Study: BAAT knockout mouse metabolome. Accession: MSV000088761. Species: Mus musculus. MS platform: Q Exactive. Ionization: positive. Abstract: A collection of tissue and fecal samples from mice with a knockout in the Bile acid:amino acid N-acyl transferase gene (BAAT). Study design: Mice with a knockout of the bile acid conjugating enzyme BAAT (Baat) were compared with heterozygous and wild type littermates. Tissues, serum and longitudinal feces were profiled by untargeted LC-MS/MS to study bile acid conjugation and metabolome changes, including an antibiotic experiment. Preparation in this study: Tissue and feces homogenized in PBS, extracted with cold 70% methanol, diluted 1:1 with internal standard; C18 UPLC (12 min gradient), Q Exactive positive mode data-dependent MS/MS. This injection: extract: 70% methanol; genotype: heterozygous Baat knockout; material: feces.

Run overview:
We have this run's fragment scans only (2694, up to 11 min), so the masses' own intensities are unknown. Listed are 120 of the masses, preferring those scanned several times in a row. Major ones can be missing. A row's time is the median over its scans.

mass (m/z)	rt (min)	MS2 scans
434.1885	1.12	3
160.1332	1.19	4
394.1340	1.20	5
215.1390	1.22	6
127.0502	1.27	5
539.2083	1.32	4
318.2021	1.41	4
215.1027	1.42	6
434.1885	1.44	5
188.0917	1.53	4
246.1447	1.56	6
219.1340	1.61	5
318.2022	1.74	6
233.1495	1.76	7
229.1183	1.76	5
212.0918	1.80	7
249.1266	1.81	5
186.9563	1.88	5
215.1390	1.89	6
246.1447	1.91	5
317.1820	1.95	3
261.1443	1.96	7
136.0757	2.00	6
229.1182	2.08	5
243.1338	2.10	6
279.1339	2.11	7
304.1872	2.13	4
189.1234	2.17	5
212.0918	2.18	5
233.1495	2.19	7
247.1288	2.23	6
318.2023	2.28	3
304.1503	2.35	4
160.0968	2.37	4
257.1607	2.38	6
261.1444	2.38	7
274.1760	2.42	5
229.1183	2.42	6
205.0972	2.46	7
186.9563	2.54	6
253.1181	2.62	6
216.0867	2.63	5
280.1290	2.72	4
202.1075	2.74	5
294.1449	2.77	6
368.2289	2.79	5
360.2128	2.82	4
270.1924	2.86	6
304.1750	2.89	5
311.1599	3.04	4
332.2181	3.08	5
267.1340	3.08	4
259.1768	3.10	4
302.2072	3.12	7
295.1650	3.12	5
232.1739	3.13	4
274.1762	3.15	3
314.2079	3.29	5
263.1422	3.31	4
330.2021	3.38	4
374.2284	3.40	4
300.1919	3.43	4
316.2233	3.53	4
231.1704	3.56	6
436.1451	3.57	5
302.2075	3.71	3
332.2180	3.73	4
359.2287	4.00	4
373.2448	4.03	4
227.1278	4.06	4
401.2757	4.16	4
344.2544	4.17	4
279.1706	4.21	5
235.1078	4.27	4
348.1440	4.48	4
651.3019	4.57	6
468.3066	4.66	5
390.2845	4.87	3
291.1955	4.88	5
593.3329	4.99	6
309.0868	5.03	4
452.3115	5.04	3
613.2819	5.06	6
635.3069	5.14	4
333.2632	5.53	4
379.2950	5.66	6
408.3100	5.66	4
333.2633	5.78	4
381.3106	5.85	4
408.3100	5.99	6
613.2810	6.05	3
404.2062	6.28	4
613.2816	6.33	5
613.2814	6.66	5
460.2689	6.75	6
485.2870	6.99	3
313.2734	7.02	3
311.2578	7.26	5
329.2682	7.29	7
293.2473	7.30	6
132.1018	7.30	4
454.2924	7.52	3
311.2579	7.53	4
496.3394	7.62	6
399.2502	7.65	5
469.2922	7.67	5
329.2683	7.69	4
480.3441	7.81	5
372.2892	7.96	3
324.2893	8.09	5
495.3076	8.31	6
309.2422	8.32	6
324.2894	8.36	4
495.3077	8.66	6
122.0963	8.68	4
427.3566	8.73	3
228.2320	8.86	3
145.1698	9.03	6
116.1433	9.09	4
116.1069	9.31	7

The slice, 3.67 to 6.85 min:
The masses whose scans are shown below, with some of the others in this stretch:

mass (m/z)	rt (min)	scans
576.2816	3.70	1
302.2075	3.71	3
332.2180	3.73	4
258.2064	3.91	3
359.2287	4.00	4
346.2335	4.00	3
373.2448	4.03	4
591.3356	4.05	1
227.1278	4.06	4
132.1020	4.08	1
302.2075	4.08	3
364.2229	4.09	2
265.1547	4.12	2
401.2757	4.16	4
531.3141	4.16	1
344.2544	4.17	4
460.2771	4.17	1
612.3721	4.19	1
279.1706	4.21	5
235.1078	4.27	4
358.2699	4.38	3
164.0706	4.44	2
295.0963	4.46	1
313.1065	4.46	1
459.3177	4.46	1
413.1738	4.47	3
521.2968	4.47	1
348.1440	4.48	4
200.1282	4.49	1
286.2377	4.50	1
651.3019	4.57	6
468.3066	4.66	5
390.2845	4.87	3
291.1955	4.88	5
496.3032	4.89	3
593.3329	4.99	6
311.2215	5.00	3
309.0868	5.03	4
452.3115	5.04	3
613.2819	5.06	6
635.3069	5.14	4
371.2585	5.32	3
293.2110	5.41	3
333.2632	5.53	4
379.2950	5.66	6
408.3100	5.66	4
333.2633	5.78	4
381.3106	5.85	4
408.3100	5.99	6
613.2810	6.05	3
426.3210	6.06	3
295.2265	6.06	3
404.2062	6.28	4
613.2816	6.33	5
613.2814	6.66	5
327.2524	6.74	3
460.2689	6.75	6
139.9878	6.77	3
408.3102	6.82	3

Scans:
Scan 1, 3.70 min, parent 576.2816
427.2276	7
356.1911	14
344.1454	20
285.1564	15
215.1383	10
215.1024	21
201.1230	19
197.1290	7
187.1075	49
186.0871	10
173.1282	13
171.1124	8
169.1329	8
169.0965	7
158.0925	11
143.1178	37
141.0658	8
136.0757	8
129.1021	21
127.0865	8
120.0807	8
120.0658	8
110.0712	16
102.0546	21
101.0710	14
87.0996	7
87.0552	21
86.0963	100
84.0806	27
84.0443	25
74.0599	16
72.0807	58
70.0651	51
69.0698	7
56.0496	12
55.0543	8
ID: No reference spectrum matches. Formula candidates: C31H38N5O6+, score 0.15. Small ions: 173.1282 C8H17N2O2+, 158.0925 C6H12N3O2+, 143.1178 C7H15N2O+, 141.0658 C6H9N2O2+, 136.0757 C8H10NO+, 129.1021 C6H13N2O+, 127.0865 C6H11N2O+, 120.0807 C8H10N+, 120.0658 C4H10NO3+, 110.0712 C5H8N3+, 102.0546 C4H8NO2+, 101.0710 C4H9N2O+, 87.0552 C3H7N2O+, 86.0963 C5H12N+, 84.0806 C5H10N+, 84.0443 C4H6NO+, 74.0599 C3H8NO+, 72.0807 C4H10N+, 70.0651 C4H8N+, 69.0698 C5H9+, 56.0496 C3H6N+, 55.0543 C4H7+. Possible markers: 110.0712 (histidine immonium), 86.0963 (leucine or isoleucine immonium), 84.0806 (lysine or pipecolate immonium).

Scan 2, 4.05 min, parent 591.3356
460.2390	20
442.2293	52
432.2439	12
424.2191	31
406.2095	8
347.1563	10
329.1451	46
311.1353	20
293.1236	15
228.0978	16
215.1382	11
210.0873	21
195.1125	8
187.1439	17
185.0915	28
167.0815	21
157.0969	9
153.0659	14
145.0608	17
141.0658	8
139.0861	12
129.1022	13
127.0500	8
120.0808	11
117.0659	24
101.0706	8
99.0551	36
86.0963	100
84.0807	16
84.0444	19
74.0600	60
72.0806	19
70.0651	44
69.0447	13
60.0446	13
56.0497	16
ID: Tentative composition C25H47N6O10+. Another ion of the same compound would help confirm this.
Annotated peaks:
- 460.2390 C19H34N5O8+
- 442.2293 C19H32N5O7+
- 432.2439 C18H34N5O7+
- 424.2191 C21H32N2O7+•
- 347.1563 C13H23N4O7+
- 311.1353 C13H19N4O5+
- 228.0978 C9H14N3O4+
- 215.1382 C10H19N2O3+
- 210.0873 C9H12N3O3+
- 195.1125 C10H15N2O2+
- 187.1439 C9H19N2O2+
- 185.0915 C8H13N2O3+
- 167.0815 C8H11N2O2+
- 157.0969 C7H13N2O2+
- 153.0659 C7H9N2O2+
- 145.0608 C5H9N2O3+
- 141.0658 C6H9N2O2+
- 139.0861 C7H11N2O+
- 129.1022 C6H13N2O+
- 127.0500 C5H7N2O2+
- 120.0808 C8H10N+
- 117.0659 C4H9N2O2+
- 101.0706 C4H9N2O+
- 99.0551 C4H7N2O+
- 86.0963 C5H12N+
- 84.0807 C5H10N+
- 84.0444 C4H6NO+
- 74.0600 C3H8NO+
- 72.0806 C4H10N+
- 70.0651 C4H8N+
- 69.0447 C3H5N2+
- 60.0446 C2H6NO+
- 56.0497 C3H6N+

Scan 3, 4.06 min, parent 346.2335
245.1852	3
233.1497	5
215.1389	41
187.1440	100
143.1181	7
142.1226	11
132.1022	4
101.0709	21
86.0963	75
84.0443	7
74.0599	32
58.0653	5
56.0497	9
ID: C16H32N3O5+; most likely C16H31N3O5 as [M+H]+. No structure assigned.
Annotated peaks:
- 233.1497 C10H21N2O4+
- 215.1389 C10H19N2O3+
- 187.1440 C9H19N2O2+
- 143.1181 C7H15N2O+
- 142.1226 C8H16NO+
- 132.1022 C6H14NO2+
- 101.0709 C4H9N2O+
- 86.0963 C5H12N+
- 84.0443 C4H6NO+
- 74.0599 C3H8NO+
- 58.0653 C3H8N+
- 56.0497 C3H6N+
Ranked candidates for C16H31N3O5 [M+H]+:
- Thr-Ile-Ile, CCC(C)C(NC(=O)C(NC(=O)C(N)C(C)O)C(C)CC)C(=O)O 13%
- Thr-Ile-Leu, CCC(C)C(NC(=O)C(N)C(C)O)C(=O)NC(CC(C)C)C(=O)O 7%
- Thr-Leu-Ile, CCC(C)C(NC(=O)C(CC(C)C)NC(=O)C(N)C(C)O)C(=O)O 5%
- none of these 75%

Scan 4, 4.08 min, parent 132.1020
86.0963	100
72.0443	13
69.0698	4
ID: Tentatively Isoleucine, CCC(C)C(N)C(=O)O or a related isomer (C6H13NO2, [M+H]+).
Annotated peaks:
- 86.0963 C5H12N+ loss of CH2O2
- 72.0443 C3H6NO+ loss of C3H8O

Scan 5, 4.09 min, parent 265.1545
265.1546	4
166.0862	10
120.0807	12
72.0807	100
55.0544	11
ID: Likely Valylphenylalanine, CC(C)C(N)C(=O)NC(Cc1ccccc1)C(=O)O or a close isomer (C14H20N2O3, [M+H]+). Class: Carboxylic acids and derivatives.
Annotated peaks:
- 265.1546 precursor
- 166.0862 C9H12NO2+ loss of C5H9NO
- 120.0807 C8H10N+
- 72.0807 C4H10N+
- 55.0544 C4H7+

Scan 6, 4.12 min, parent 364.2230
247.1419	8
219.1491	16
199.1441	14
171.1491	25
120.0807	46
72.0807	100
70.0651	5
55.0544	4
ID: Likely Val-Val-Phe, CC(C)C(N)C(=O)NC(C(=O)NC(Cc1ccccc1)C(=O)O)C(C)C or a close isomer (C19H29N3O4, [M+H]+). Class: Polypeptides.
Annotated peaks:
- 219.1491 C13H19N2O+
- 199.1441 C10H19N2O2+
- 171.1491 C9H19N2O+
- 120.0807 C8H10N+
- 72.0807 C4H10N+
- 70.0651 C4H8N+
- 55.0544 C4H7+

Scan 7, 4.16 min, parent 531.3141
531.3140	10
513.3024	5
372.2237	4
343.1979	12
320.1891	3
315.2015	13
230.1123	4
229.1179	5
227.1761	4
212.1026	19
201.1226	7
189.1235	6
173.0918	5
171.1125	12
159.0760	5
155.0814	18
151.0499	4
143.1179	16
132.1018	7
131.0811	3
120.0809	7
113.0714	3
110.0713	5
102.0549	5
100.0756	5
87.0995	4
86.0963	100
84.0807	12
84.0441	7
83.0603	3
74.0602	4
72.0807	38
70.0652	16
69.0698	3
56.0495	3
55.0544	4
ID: Tentative composition C23H43N6O8+.
Annotated peaks:
- 531.3140 precursor
- 513.3024 C23H41N6O7+ loss of H2O
- 372.2237 C16H30N5O5+
- 343.1979 C15H27N4O5+
- 315.2015 C14H27N4O4+
- 229.1179 C10H17N2O4+
- 212.1026 C9H14N3O3+
- 201.1226 C9H17N2O3+
- 189.1235 C8H17N2O3+
- 173.0918 C7H13N2O3+
- 171.1125 C8H15N2O2+
- 159.0760 C6H11N2O3+
- 155.0814 C7H11N2O2+
- 143.1179 C7H15N2O+
- 132.1018 C6H14NO2+
- 120.0809 C8H10N+
- 110.0713 C5H8N3+
- 102.0549 C4H8NO2+
- 100.0756 C5H10NO+
- 86.0963 C5H12N+
- 84.0807 C5H10N+
- 84.0441 C4H6NO+
- 74.0602 C3H8NO+
- 72.0807 C4H10N+
- 70.0652 C4H8N+
- 55.0544 C4H7+

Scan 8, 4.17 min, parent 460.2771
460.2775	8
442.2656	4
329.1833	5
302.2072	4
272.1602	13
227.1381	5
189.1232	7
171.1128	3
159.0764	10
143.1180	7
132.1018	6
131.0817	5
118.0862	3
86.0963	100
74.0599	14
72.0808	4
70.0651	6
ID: Tentative composition C20H38N5O7+.
Annotated peaks:
- 460.2775 precursor
- 442.2656 C20H36N5O6+ loss of H2O
- 272.1602 C12H22N3O4+
- 227.1381 C11H19N2O3+
- 189.1232 C8H17N2O3+
- 159.0764 C6H11N2O3+
- 143.1180 C7H15N2O+
- 132.1018 C6H14NO2+
- 131.0817 C5H11N2O2+
- 86.0963 C5H12N+
- 74.0599 C3H8NO+
- 72.0808 C4H10N+
- 70.0651 C4H8N+

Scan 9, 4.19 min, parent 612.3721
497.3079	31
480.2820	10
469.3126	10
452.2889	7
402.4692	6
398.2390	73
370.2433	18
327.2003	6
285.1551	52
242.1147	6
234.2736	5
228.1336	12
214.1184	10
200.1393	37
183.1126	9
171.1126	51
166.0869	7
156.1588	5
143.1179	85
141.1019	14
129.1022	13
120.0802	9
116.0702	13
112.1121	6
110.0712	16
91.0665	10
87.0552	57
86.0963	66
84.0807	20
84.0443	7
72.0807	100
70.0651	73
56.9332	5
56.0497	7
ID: C28H50N7O8+; most likely C28H49N7O8 as [M+H]+. No structure assigned. Class: Carboxylic acids and derivatives.
Annotated peaks:
- 497.3079 C23H41N6O6+
- 480.2820 C23H38N5O6+
- 469.3126 C22H41N6O5+
- 398.2390 C18H32N5O5+
- 327.2003 C14H31O8+
- 242.1147 C11H12N7+
- 228.1336 C10H18N3O3+
- 214.1184 C9H16N3O3+
- 200.1393 C9H18N3O2+
- 183.1126 C9H15N2O2+
- 171.1126 C8H15N2O2+
- 166.0869 C9H12NO2+
- 143.1179 C7H15N2O+
- 141.1019 C7H13N2O+
- 129.1022 C6H13N2O+
- 120.0802 C8H10N+
- 116.0702 C5H10NO2+
- 112.1121 C7H14N+
- 110.0712 C5H8N3+
- 87.0552 C3H7N2O+
- 86.0963 C5H12N+
- 84.0807 C5H10N+
- 84.0443 C4H6NO+
- 72.0807 C4H10N+
- 70.0651 C4H8N+
- 56.0497 C3H6N+

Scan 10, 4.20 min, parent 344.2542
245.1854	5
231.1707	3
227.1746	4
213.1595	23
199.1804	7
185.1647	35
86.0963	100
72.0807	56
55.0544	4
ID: C17H34N3O4+; most likely C17H33N3O4 as [M+H]+. No structure assigned. Class: Polypeptides.
Annotated peaks:
- 245.1854 C12H25N2O3+ loss of C5H9NO
- 227.1746 C12H23N2O2+
- 213.1595 C11H21N2O2+
- 199.1804 C11H23N2O+
- 185.1647 C10H21N2O+
- 86.0963 C5H12N+
- 72.0807 C4H10N+
- 55.0544 C4H7+
Ranked candidates for C17H33N3O4 [M+H]+:
- Val-Ile-Ile, CCC(C)C(NC(=O)C(NC(=O)C(N)C(C)C)C(C)CC)C(=O)O 6%
- Val-Ile-Leu, CCC(C)C(NC(=O)C(N)C(C)C)C(=O)NC(CC(C)C)C(=O)O 4%
- Val-Leu-Ile, CCC(C)C(NC(=O)C(CC(C)C)NC(=O)C(N)C(C)C)C(=O)O 3%
- none of these 87%

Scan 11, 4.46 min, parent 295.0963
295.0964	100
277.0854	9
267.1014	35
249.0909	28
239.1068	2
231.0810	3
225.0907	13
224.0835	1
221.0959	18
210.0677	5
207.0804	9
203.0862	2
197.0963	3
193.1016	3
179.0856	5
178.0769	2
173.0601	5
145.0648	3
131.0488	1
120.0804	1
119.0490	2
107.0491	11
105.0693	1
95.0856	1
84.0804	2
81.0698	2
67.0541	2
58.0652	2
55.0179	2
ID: Ion formula C18H15O4+; adduct and structure open.
Annotated peaks:
- 295.0964 precursor
- 277.0854 C18H13O3+ loss of H2O
- 267.1014 C17H15O3+ loss of CO
- 249.0909 C17H13O2+ loss of CH2O2
- 239.1068 C16H15O2+ loss of C2O2
- 231.0810 C17H11O+ loss of CH2O2 + H2O
- 225.0907 C15H13O2+ loss of C3H2O2
- 221.0959 C16H13O+ loss of C2H2O3
- 210.0677 C14H10O2+•
- 207.0804 C15H11O+ loss of C3H4O3
- 203.0862 C16H11+ loss of C2H4O4
- 197.0963 C14H13O+ loss of C4H2O3
- 193.1016 C15H13+
- 179.0856 C14H11+
- 173.0601 C11H9O2+
- 145.0648 C10H9O+
- 119.0490 C8H7O+
- 107.0491 C7H7O+
- 81.0698 C6H9+
- 67.0541 C5H7+
- 55.0179 C3H3O+

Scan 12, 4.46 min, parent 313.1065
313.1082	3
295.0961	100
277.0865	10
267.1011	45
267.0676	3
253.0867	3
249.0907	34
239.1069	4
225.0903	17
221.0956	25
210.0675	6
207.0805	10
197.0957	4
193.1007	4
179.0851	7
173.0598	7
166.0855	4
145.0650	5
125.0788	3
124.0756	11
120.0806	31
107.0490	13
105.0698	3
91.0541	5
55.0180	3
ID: Formula only (level 4): ion C18H17O5+; adduct uncertain.
Annotated peaks:
- 313.1082 precursor
- 295.0961 C18H15O4+ loss of H2O
- 277.0865 C18H13O3+ loss of 2 H2O
- 267.1011 C17H15O3+ loss of CH2O2
- 249.0907 C17H13O2+ loss of CH2O2 + H2O
- 225.0903 C15H13O2+ loss of C3H4O3
- 221.0956 C16H13O+ loss of C2H4O4
- 207.0805 C15H11O+
- 193.1007 C15H13+
- 179.0851 C14H11+
- 173.0598 C11H9O2+
- 145.0650 C10H9O+
- 107.0490 C7H7O+
- 91.0541 C7H7+

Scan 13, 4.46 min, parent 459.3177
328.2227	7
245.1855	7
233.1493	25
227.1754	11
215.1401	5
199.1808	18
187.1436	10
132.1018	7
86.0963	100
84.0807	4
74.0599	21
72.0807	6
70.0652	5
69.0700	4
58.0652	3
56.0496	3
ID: C22H43N4O6+; most likely C22H42N4O6 as [M+H]+. No structure assigned.
Annotated peaks:
- 328.2227 C16H30N3O4+
- 245.1855 C12H25N2O3+
- 233.1493 C10H21N2O4+
- 227.1754 C12H23N2O2+
- 199.1808 C11H23N2O+
- 187.1436 C9H19N2O2+
- 132.1018 C6H14NO2+
- 86.0963 C5H12N+
- 74.0599 C3H8NO+
- 72.0807 C4H10N+
- 70.0652 C4H8N+

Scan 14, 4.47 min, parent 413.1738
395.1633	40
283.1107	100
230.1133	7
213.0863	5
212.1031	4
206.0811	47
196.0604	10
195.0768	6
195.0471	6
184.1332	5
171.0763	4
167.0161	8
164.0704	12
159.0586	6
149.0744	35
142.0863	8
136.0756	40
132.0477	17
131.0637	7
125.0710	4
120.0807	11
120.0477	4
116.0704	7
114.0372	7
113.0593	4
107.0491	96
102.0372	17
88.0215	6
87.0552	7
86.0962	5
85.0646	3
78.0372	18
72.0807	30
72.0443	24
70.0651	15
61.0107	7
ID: C19H29N2O6S+; most likely C19H28N2O6S as [M+H]+. No structure assigned. Class: Carboxylic acids and derivatives.
Annotated peaks:
- 395.1633 C19H27N2O5S+ loss of H2O
- 283.1107 C13H19N2O3S+
- 213.0863 C9H13N2O4+
- 206.0811 C11H12NO3+
- 196.0604 C9H10NO4+
- 195.0768 C9H11N2O3+
- 195.0471 C10H11O2S+
- 184.1332 C10H18NO2+
- 167.0161 C8H7O2S+
- 164.0704 C9H10NO2+
- 159.0586 C6H11N2OS+
- 149.0744 C5H13N2OS+
- 142.0863 C7H12NO2+
- 136.0756 C8H10NO+
- 132.0477 C5H10NOS+
- 131.0637 C5H11N2S+
- 125.0710 C6H9N2O+
- 120.0807 C8H10N+
- 120.0477 C4H10NOS+
- 116.0704 C5H10NO2+
- 114.0372 C5H8NS+
- 107.0491 C7H7O+
- 102.0372 C4H8NS+
- 88.0215 C3H6NS+
- 87.0552 C3H7N2O+
- 86.0962 C5H12N+
- 78.0372 C2H8NS+
- 72.0807 C4H10N+
- 72.0443 C3H6NO+
- 70.0651 C4H8N+
- 61.0107 C2H5S+
Ranked candidates for C19H28N2O6S [M+H]+:
- CC(C)(CO)C(O)C(=O)NCCC(=O)NCCSC(=O)Cc1ccc(O)cc1 (in silico) 18%
- none of these 82%

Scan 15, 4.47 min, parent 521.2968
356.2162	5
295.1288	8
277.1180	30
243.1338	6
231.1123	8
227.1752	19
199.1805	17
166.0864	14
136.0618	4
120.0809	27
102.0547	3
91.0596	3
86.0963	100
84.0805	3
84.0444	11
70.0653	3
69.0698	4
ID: C26H41N4O7+; most likely C26H40N4O7 as [M+H]+. No structure assigned.
Annotated peaks:
- 295.1288 C14H19N2O5+
- 277.1180 C14H17N2O4+
- 243.1338 C11H19N2O4+
- 231.1123 C13H15N2O2+
- 227.1752 C12H23N2O2+
- 199.1805 C11H23N2O+
- 166.0864 C9H12NO2+
- 120.0809 C8H10N+
- 86.0963 C5H12N+
- 84.0444 C4H6NO+
- 69.0698 C5H9+
Ranked candidates for C26H40N4O7 [M+H]+:
- CCC(C)C(N)C(=O)NC(C(=O)NC(CCC(=O)O)C(=O)NC(Cc1ccccc1)C(=O)O)C(C)CC (in silico) 11%
- CCC(C)C(N)C(=O)NC(CC(C)C)C(=O)NC(CCC(=O)O)C(=O)NC(Cc1ccccc1)C(=O)O (in silico) 4%
- CCC(C)C(NC(=O)C(N)CC(C)C)C(=O)NC(CCC(=O)O)C(=O)NC(Cc1ccccc1)C(=O)O (in silico) 4%
- none of these 81%

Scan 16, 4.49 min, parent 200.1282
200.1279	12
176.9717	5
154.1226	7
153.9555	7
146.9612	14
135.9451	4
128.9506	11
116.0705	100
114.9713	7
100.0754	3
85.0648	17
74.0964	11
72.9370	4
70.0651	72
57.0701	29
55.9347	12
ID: C10H18NO3+; most likely C10H17NO3 as [M+H]+. No structure assigned. Class: Carboxylic acids and derivatives.
Annotated peaks:
- 200.1279 precursor
- 154.1226 C9H16NO+ loss of CH2O2
- 116.0705 C5H10NO2+ loss of C5H8O
- 85.0648 C5H9O+
- 74.0964 C4H12N+
- 70.0651 C4H8N+
- 57.0701 C4H9+
Ranked candidates for C10H17NO3 [M+H]+:
- 1-(3-methylbutanoyl)pyrrolidine-2-carboxylic acid, CC(C)CC(=O)N1CCCC1C(=O)O 23%
- 1-(2-methylbutanoyl)pyrrolidine-2-carboxylic acid, CCC(C)C(=O)N1CCCC1C(=O)O 5%
- 1-pentanoylpyrrolidine-2-carboxylic acid, CCCCC(=O)N1CCCC1C(=O)O (in silico) 3%
- none of these 69%

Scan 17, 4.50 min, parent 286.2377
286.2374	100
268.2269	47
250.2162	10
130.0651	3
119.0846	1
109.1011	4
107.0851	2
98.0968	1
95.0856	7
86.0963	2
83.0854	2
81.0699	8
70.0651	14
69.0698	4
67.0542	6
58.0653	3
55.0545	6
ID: C16H32NO3+; most likely C16H31NO3 as [M+H]+. No structure assigned.
Annotated peaks:
- 286.2374 precursor
- 268.2269 C16H30NO2+ loss of H2O
- 250.2162 C16H28NO+ loss of 2 H2O
- 109.1011 C8H13+
- 95.0856 C7H11+
- 81.0699 C6H9+
- 70.0651 C4H8N+
- 69.0698 C5H9+
- 67.0542 C5H7+
- 58.0653 C3H8N+
- 55.0545 C4H7+
Ranked candidates for C16H31NO3 [M+H]+:
- CC1NC(CCCCCCCCCC(=O)O)CCC1O (in silico) 19%
- none of these 81%

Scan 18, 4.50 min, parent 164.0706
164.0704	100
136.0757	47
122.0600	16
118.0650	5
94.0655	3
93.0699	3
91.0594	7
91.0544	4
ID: Ion formula C9H10NO2+; adduct and structure open.
Annotated peaks:
- 164.0704 precursor
- 136.0757 C8H10NO+ loss of CO
- 122.0600 C7H8NO+ loss of C2H2O
- 118.0650 C8H8N+ loss of CH2O2
- 94.0655 C6H8N+ loss of C3H2O2
- 93.0699 C7H9+ loss of C2HNO2
- 91.0544 C7H7+ loss of C2H3NO2
Ranked candidates for C9H11NO3 [M+H-H2O]+:
- 3-(2-amino-3-hydroxyphenyl)propanoic acid, Nc1c(O)cccc1CCC(=O)O 17%
- none of these 83%

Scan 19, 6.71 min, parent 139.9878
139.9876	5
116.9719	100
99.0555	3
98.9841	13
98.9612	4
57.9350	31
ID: Reads as inorganic or metal-containing ion.

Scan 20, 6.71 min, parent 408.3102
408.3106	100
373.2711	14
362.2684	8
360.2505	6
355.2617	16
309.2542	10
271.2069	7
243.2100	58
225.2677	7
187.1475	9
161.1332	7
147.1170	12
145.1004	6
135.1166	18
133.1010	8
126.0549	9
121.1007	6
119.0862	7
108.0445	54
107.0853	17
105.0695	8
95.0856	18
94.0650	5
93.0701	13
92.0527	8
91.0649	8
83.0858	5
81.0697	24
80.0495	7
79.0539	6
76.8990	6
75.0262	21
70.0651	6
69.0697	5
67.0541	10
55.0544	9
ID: Ion formula C24H42NO4+; adduct and structure open. Class: Steroids and steroid derivatives. A better scan would help confirm this.
Annotated peaks:
- 408.3106 precursor
- 362.2684 C22H36NO3+ loss of C2H6O
- 355.2617 C24H35O2+ loss of 2 H2O + NH3
- 243.2100 C18H27+
- 187.1475 C14H19+
- 161.1332 C12H17+
- 147.1170 C11H15+
- 145.1004 C11H13+
- 135.1166 C10H15+
- 133.1010 C10H13+
- 121.1007 C9H13+
- 119.0862 C9H11+
- 107.0853 C8H11+
- 105.0695 C8H9+
- 95.0856 C7H11+
- 93.0701 C7H9+
- 83.0858 C6H11+
- 81.0697 C6H9+
- 79.0539 C6H7+
- 69.0697 C5H9+
- 67.0541 C5H7+
- 55.0544 C4H7+

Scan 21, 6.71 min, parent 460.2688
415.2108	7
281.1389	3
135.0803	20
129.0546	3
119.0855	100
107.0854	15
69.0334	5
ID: Tentative composition C26H38NO6+. A better scan would help confirm this.
Annotated peaks:
- 415.2108 C24H31O6+ loss of C2H7N
- 135.0803 C9H11O+
- 119.0855 C9H11+
- 107.0854 C8H11+
- 69.0334 C4H5O+

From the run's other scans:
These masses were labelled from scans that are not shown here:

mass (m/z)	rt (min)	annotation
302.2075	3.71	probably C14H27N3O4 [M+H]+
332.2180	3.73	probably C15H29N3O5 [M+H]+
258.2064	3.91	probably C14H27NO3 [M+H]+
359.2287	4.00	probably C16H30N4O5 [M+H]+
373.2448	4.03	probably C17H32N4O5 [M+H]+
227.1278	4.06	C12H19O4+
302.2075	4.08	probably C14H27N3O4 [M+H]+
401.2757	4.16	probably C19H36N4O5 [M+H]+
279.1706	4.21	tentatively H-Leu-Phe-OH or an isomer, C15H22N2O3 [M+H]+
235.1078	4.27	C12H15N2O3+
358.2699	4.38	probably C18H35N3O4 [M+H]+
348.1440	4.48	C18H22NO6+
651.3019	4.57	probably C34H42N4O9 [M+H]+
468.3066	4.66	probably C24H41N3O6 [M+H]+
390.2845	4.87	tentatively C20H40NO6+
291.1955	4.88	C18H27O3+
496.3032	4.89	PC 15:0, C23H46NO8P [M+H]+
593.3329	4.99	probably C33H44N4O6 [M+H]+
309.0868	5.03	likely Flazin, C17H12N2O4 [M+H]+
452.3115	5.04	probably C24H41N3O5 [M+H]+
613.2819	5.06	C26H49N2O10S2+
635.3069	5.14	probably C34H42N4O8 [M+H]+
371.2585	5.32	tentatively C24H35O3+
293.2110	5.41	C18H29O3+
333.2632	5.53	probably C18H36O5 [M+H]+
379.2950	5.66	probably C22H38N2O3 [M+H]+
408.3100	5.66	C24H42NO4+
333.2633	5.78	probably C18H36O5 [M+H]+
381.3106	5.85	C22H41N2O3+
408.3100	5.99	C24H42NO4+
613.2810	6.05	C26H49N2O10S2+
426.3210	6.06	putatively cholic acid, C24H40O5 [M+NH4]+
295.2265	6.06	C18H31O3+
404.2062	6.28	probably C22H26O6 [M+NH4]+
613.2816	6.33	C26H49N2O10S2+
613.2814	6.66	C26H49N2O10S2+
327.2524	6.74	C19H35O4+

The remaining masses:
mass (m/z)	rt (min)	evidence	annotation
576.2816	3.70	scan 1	unknown
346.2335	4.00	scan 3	probably C16H31N3O5 [M+H]+
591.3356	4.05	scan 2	tentatively C25H47N6O10+
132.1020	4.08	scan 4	tentatively Isoleucine or an isomer, C6H13NO2 [M+H]+
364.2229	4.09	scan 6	likely Val-Val-Phe or an isomer, C19H29N3O4 [M+H]+
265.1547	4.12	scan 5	likely Valylphenylalanine or an isomer, C14H20N2O3 [M+H]+
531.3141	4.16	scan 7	tentatively C23H43N6O8+
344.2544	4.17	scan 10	probably C17H33N3O4 [M+H]+
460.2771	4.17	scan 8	tentatively C20H38N5O7+
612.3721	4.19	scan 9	probably C28H49N7O8 [M+H]+
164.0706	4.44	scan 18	C9H10NO2+
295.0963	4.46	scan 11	C18H15O4+
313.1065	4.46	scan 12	C18H17O5+
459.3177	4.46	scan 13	probably C22H42N4O6 [M+H]+
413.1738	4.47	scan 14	probably C19H28N2O6S [M+H]+
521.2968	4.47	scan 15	probably C26H40N4O7 [M+H]+
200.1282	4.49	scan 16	probably C10H17NO3 [M+H]+
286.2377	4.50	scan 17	probably C16H31NO3 [M+H]+
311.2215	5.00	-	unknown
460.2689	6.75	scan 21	tentatively C26H38NO6+
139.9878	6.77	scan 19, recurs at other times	probably an inorganic or metal-containing ion (perhaps background, or a peak's tail)
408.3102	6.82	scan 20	probably C24H42NO4+